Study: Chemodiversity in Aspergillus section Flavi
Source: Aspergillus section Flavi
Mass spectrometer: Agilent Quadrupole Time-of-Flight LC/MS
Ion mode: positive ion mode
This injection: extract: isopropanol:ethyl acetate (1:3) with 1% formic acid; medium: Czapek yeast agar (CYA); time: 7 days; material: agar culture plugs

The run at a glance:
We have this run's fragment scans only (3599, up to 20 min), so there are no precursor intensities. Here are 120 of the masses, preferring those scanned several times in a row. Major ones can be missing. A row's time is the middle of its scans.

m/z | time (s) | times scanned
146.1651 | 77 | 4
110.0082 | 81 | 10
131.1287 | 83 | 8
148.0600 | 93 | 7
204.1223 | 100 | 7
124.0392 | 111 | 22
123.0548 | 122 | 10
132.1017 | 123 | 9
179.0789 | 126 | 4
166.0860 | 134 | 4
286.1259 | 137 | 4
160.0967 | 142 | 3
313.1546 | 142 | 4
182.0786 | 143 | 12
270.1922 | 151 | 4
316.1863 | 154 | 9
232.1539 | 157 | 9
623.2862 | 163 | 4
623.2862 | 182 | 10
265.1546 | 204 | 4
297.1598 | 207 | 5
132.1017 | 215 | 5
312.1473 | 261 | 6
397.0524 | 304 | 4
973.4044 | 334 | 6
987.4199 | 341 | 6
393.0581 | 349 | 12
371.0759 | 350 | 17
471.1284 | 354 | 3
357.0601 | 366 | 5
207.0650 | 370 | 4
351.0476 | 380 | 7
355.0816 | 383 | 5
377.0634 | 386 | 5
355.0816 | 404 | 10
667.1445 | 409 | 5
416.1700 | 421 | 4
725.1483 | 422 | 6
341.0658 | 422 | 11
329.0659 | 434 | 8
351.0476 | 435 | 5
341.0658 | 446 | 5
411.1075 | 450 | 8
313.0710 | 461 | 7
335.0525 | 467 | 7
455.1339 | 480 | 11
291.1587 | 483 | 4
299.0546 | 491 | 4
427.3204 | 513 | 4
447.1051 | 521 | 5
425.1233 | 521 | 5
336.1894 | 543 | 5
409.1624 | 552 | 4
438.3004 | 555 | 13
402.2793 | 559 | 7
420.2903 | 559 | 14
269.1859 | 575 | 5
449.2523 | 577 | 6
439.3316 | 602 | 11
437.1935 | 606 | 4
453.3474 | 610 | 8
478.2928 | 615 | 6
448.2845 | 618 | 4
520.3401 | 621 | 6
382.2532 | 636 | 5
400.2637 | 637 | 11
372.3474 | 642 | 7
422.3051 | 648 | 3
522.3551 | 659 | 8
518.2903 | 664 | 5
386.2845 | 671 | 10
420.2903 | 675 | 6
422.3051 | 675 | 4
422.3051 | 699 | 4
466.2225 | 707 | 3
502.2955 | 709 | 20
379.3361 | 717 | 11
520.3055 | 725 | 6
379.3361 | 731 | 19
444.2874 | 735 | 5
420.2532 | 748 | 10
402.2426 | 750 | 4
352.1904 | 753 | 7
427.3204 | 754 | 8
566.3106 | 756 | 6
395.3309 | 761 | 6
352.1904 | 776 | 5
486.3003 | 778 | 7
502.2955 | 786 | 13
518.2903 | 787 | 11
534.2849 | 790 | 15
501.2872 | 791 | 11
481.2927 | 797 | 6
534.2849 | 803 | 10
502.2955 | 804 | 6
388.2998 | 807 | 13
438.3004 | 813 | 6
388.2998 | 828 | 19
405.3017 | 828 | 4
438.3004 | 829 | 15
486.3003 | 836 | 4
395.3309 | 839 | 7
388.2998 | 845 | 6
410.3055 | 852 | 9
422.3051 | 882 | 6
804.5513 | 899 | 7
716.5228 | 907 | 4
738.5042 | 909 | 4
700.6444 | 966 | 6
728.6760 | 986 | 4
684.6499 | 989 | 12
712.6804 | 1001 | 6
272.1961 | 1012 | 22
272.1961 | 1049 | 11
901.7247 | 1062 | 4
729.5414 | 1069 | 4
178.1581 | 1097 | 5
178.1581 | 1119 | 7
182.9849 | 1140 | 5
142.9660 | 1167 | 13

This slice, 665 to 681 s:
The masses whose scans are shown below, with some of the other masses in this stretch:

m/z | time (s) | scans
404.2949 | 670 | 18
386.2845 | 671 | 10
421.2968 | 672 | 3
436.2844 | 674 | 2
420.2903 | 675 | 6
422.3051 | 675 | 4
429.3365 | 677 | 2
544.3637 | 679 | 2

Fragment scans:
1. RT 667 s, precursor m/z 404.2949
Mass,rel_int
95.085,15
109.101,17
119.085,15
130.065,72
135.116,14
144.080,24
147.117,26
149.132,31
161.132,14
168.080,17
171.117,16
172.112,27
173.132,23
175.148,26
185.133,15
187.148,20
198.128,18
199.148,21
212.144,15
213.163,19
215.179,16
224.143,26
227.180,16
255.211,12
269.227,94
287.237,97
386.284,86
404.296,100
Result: Fragment formulas: 287.237 C20H31O+, 269.227 C20H29+. Ion C28H38NO+, likely [M+H]+ of C28H37NO; structure open. (p = 0.91).
Structure candidates for C28H37NO [M+H]+, most likely first: CC1=CCC(O)C23CC=C(C(C)C)C(c4c[nH]c5ccccc45)C2C(C)CCC13C 27%; none of these 73%

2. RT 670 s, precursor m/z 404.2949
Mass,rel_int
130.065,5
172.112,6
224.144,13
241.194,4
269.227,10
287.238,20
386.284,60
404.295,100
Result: Peaks explained: 386.284 C28H36N+, 241.194 C18H25+, 172.112 C12H14N+, 130.065 C9H8N+. Ion C28H38NO+, likely [M+H]+ of C28H37NO; structure open. (p = 0.91).
Structure candidates for C28H37NO [M+H]+, most likely first: CC(C)C1=C(c2c[nH]c3ccccc23)C2C(C)CCC3(C)C(C)CCC(O)C23C=C1 (in silico) 7%; Dihydrotubingensin B, CC(C)C12CCC3(C)C(C)CCC(O)C3(CC1)C1=C2Cc2[nH]c3ccccc3c2C1 5%; none of these 88%

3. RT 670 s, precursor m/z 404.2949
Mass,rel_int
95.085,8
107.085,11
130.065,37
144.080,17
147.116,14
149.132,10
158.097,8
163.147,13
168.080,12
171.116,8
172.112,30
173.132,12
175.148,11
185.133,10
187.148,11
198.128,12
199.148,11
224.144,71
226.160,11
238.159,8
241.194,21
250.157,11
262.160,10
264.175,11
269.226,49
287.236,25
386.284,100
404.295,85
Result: Fragments: 386.284 C28H36N+, 269.226 C20H29+. Ion C28H38NO+, likely [M+H]+ of C28H37NO; structure open. (p = 0.93).
Structure candidates for C28H37NO [M+H]+, most likely first: CC(C)C1=C(c2c[nH]c3ccccc23)C2C(C)CCC3(C)C(C)CCC(O)C23C=C1 (in silico) 7%; Dihydrotubingensin B, CC(C)C12CCC3(C)C(C)CCC(O)C3(CC1)C1=C2Cc2[nH]c3ccccc3c2C1 5%; none of these 88%

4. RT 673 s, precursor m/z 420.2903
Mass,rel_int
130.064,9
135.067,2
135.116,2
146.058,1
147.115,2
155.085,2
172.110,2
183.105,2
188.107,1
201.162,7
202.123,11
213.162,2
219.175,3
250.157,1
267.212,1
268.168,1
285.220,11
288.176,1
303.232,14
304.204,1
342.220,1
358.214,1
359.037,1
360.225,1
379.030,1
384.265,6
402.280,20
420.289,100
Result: Precursor loses H2O to 402.280. Assigned ions: 402.280 C28H36NO+, 303.232 C20H31O2+. Ion formula probably C28H38NO2+. (p = 0.59)

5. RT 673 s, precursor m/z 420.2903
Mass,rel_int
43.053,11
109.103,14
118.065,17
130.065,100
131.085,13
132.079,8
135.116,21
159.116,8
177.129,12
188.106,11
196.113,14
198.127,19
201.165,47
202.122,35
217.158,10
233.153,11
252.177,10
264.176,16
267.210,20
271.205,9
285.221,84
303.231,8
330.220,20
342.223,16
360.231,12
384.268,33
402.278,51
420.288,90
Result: Precursor loses H2O to 402.278, 2 H2O to 384.268. Ranked ion formulas (unconfirmed): C28H38NO2+ 0.71. If C28H38NO2+: assigned ions: 285.221 C20H29O+, 130.065 C9H8N+.

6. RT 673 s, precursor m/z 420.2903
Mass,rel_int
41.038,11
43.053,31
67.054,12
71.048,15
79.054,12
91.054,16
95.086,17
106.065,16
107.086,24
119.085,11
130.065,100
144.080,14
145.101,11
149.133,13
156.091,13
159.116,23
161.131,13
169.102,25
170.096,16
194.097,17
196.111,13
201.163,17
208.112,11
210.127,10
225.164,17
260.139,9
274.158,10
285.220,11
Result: Small ions: 169.102 C13H13+, 130.065 C9H8N+, 107.086 C8H11+, 95.086 C7H11+, 91.054 C7H7+.

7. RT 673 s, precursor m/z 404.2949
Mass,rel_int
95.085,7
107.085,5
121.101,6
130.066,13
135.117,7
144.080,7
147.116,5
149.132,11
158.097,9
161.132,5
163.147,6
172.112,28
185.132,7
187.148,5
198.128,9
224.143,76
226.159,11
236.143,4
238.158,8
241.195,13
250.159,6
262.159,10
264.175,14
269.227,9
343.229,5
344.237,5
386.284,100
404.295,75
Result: Peaks explained: 386.284 C28H36N+, 264.175 C19H22N+, 224.143 C16H18N+, 172.112 C12H14N+. The ion is C28H38NO+. (p = 0.99)

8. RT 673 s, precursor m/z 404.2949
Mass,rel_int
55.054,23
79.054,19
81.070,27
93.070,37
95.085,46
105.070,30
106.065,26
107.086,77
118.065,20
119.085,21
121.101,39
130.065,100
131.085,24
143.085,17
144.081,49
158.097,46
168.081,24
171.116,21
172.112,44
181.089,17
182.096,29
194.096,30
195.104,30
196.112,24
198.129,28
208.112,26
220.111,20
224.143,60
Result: Ion C28H38NO+, likely [M+H]+ of C28H37NO; structure open. (p = 0.81)

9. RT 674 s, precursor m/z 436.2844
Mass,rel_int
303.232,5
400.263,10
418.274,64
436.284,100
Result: Ion C28H38NO3+, likely [M+H]+ of C28H37NO3; structure open. (p = 0.72)

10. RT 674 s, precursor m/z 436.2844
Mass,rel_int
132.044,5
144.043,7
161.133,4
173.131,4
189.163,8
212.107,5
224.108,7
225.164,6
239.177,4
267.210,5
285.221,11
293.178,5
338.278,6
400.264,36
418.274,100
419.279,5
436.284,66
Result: Precursor loses H2O to 418.274, 2 H2O to 400.264. Fragments: 418.274 C28H36NO2+, 400.264 C28H34NO+, 285.221 C20H29O+, 189.163 C14H21+. Ion C28H38NO3+, likely [M+H]+ of C28H37NO3; structure open. (p = 0.84)

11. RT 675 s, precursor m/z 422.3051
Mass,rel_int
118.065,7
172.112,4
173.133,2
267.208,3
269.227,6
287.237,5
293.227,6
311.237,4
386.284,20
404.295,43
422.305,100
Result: Ion C28H40NO2+, likely [M+H]+ of C28H39NO2; structure open. (p = 0.88)

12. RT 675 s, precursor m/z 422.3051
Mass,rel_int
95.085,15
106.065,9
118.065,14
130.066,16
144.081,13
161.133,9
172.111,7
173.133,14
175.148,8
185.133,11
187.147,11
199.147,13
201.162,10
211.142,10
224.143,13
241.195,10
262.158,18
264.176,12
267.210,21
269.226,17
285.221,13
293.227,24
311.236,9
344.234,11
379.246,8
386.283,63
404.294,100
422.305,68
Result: Peaks explained: 404.294 C28H38NO+, 386.283 C28H36N+, 293.227 C22H29+, 269.226 C20H29+, 267.210 C20H27+, 262.158 C19H20N+. The ion is C28H40NO2+. (p = 1.00)

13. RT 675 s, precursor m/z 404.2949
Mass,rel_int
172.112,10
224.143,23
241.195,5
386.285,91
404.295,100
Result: Assigned product ions: 386.285 C28H36N+, 224.143 C16H18N+. The ion is C28H38NO+. (p = 1.00) Likely class: Prenol lipids.

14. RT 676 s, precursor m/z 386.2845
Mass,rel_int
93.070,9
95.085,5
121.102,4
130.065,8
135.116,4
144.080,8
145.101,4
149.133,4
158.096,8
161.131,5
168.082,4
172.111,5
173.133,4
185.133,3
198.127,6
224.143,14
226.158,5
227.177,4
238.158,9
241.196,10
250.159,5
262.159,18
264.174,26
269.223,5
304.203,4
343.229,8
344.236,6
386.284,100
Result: Fragment formulas: 264.174 C19H22N+, 262.159 C19H20N+, 224.143 C16H18N+. Ion C28H36N+, likely [M+H]+ of C28H35N; structure open. (p = 0.78)

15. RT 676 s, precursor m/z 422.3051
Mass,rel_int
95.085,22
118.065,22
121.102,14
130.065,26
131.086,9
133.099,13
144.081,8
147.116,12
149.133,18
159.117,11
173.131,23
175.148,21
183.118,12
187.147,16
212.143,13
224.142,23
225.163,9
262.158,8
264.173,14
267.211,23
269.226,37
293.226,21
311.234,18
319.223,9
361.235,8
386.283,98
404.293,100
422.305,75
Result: Assigned ions: 404.293 C28H38NO+, 386.283 C28H36N+. The ion is C28H40NO2+. (p = 1.00)

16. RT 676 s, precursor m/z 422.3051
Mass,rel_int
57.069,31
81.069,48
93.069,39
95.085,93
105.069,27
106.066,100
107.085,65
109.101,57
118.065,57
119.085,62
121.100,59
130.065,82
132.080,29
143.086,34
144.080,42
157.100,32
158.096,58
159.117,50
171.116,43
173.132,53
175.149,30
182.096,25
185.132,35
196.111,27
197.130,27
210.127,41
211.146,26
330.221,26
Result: The ion is C28H40NO2+. Another ion of the same compound would help confirm this. (p = 0.94)

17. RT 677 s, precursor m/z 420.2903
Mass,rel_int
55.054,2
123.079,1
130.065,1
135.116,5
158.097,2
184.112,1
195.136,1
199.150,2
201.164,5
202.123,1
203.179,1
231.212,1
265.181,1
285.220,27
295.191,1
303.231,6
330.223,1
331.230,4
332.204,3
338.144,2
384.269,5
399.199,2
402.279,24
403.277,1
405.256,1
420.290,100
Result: Precursor loses H2O to 402.279, 2 H2O to 384.269. Ion formula probably C28H38NO2+. (p = 0.61)

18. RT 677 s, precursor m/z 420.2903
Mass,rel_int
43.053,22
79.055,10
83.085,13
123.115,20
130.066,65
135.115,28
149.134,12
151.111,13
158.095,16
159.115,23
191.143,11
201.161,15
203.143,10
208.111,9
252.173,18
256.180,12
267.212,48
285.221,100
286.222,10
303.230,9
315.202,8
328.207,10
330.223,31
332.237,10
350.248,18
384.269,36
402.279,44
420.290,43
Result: Precursor loses H2O to 402.279, 2 H2O to 384.269. Small ions: 83.085 C6H11+, 79.055 C6H7+.

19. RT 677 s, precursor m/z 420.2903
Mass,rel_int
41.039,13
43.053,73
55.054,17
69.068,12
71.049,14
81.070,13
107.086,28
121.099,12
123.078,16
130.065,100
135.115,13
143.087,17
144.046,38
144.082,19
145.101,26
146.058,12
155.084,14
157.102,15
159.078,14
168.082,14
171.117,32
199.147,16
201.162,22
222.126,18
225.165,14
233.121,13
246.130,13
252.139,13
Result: Small ions: 145.101 C11H13+, 130.065 C9H8N+, 107.086 C8H11+, 71.049 C4H7O+, 55.054 C4H7+.

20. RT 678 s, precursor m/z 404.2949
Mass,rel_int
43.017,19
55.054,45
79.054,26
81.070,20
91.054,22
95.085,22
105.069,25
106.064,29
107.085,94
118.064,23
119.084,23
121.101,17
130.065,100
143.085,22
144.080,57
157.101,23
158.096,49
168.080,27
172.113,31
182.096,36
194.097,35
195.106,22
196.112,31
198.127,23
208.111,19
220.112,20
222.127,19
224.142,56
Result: Fragment formulas: 182.096 C13H12N+, 158.096 C11H12N+, 144.080 C10H10N+, 130.065 C9H8N+, 107.085 C8H11+, 55.054 C4H7+. Ion C28H38NO+, likely [M+H]+ of C28H37NO; structure open. (p = 0.81)

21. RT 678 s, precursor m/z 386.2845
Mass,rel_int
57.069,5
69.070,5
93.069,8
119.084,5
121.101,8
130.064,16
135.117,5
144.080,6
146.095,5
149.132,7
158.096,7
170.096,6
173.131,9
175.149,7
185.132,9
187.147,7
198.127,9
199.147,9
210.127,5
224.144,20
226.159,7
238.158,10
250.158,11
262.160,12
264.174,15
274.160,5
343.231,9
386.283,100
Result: Fragment formulas: 224.144 C16H18N+, 130.064 C9H8N+. Ion C28H36N+, likely [M+H]+ of C28H35N; structure open. (p = 0.76)

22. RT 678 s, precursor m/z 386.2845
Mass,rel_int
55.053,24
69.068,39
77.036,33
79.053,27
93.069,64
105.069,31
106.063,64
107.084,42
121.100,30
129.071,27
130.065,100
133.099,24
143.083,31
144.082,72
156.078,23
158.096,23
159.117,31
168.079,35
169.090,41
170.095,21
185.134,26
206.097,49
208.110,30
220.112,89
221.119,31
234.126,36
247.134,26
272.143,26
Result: Ion formula probably C28H36N+. Another ion of the same compound would help confirm this.

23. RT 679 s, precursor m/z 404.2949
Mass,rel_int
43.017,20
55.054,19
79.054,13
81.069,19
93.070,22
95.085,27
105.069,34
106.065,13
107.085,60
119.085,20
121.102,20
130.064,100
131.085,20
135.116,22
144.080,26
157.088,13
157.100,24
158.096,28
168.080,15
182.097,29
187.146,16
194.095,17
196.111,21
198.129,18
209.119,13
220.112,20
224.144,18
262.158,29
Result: Assigned product ions: 182.097 C13H12N+, 130.064 C9H8N+, 107.085 C8H11+, 105.069 C8H9+. Ion C28H38NO+, likely [M+H]+ of C28H37NO; structure open. (p = 0.79)

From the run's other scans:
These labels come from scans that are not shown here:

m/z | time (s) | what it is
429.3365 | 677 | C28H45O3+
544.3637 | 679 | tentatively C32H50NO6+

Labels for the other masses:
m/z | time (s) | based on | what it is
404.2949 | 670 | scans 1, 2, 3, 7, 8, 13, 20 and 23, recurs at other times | probably C28H37NO [M+H]+ (perhaps background, or a peak's tail)
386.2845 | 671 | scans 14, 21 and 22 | probably C28H35N [M+H]+
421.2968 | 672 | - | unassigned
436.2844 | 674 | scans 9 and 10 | probably C28H37NO3 [M+H]+
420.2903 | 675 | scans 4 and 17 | tentatively C28H38NO2+
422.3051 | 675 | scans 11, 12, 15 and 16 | probably C28H39NO2 [M+H]+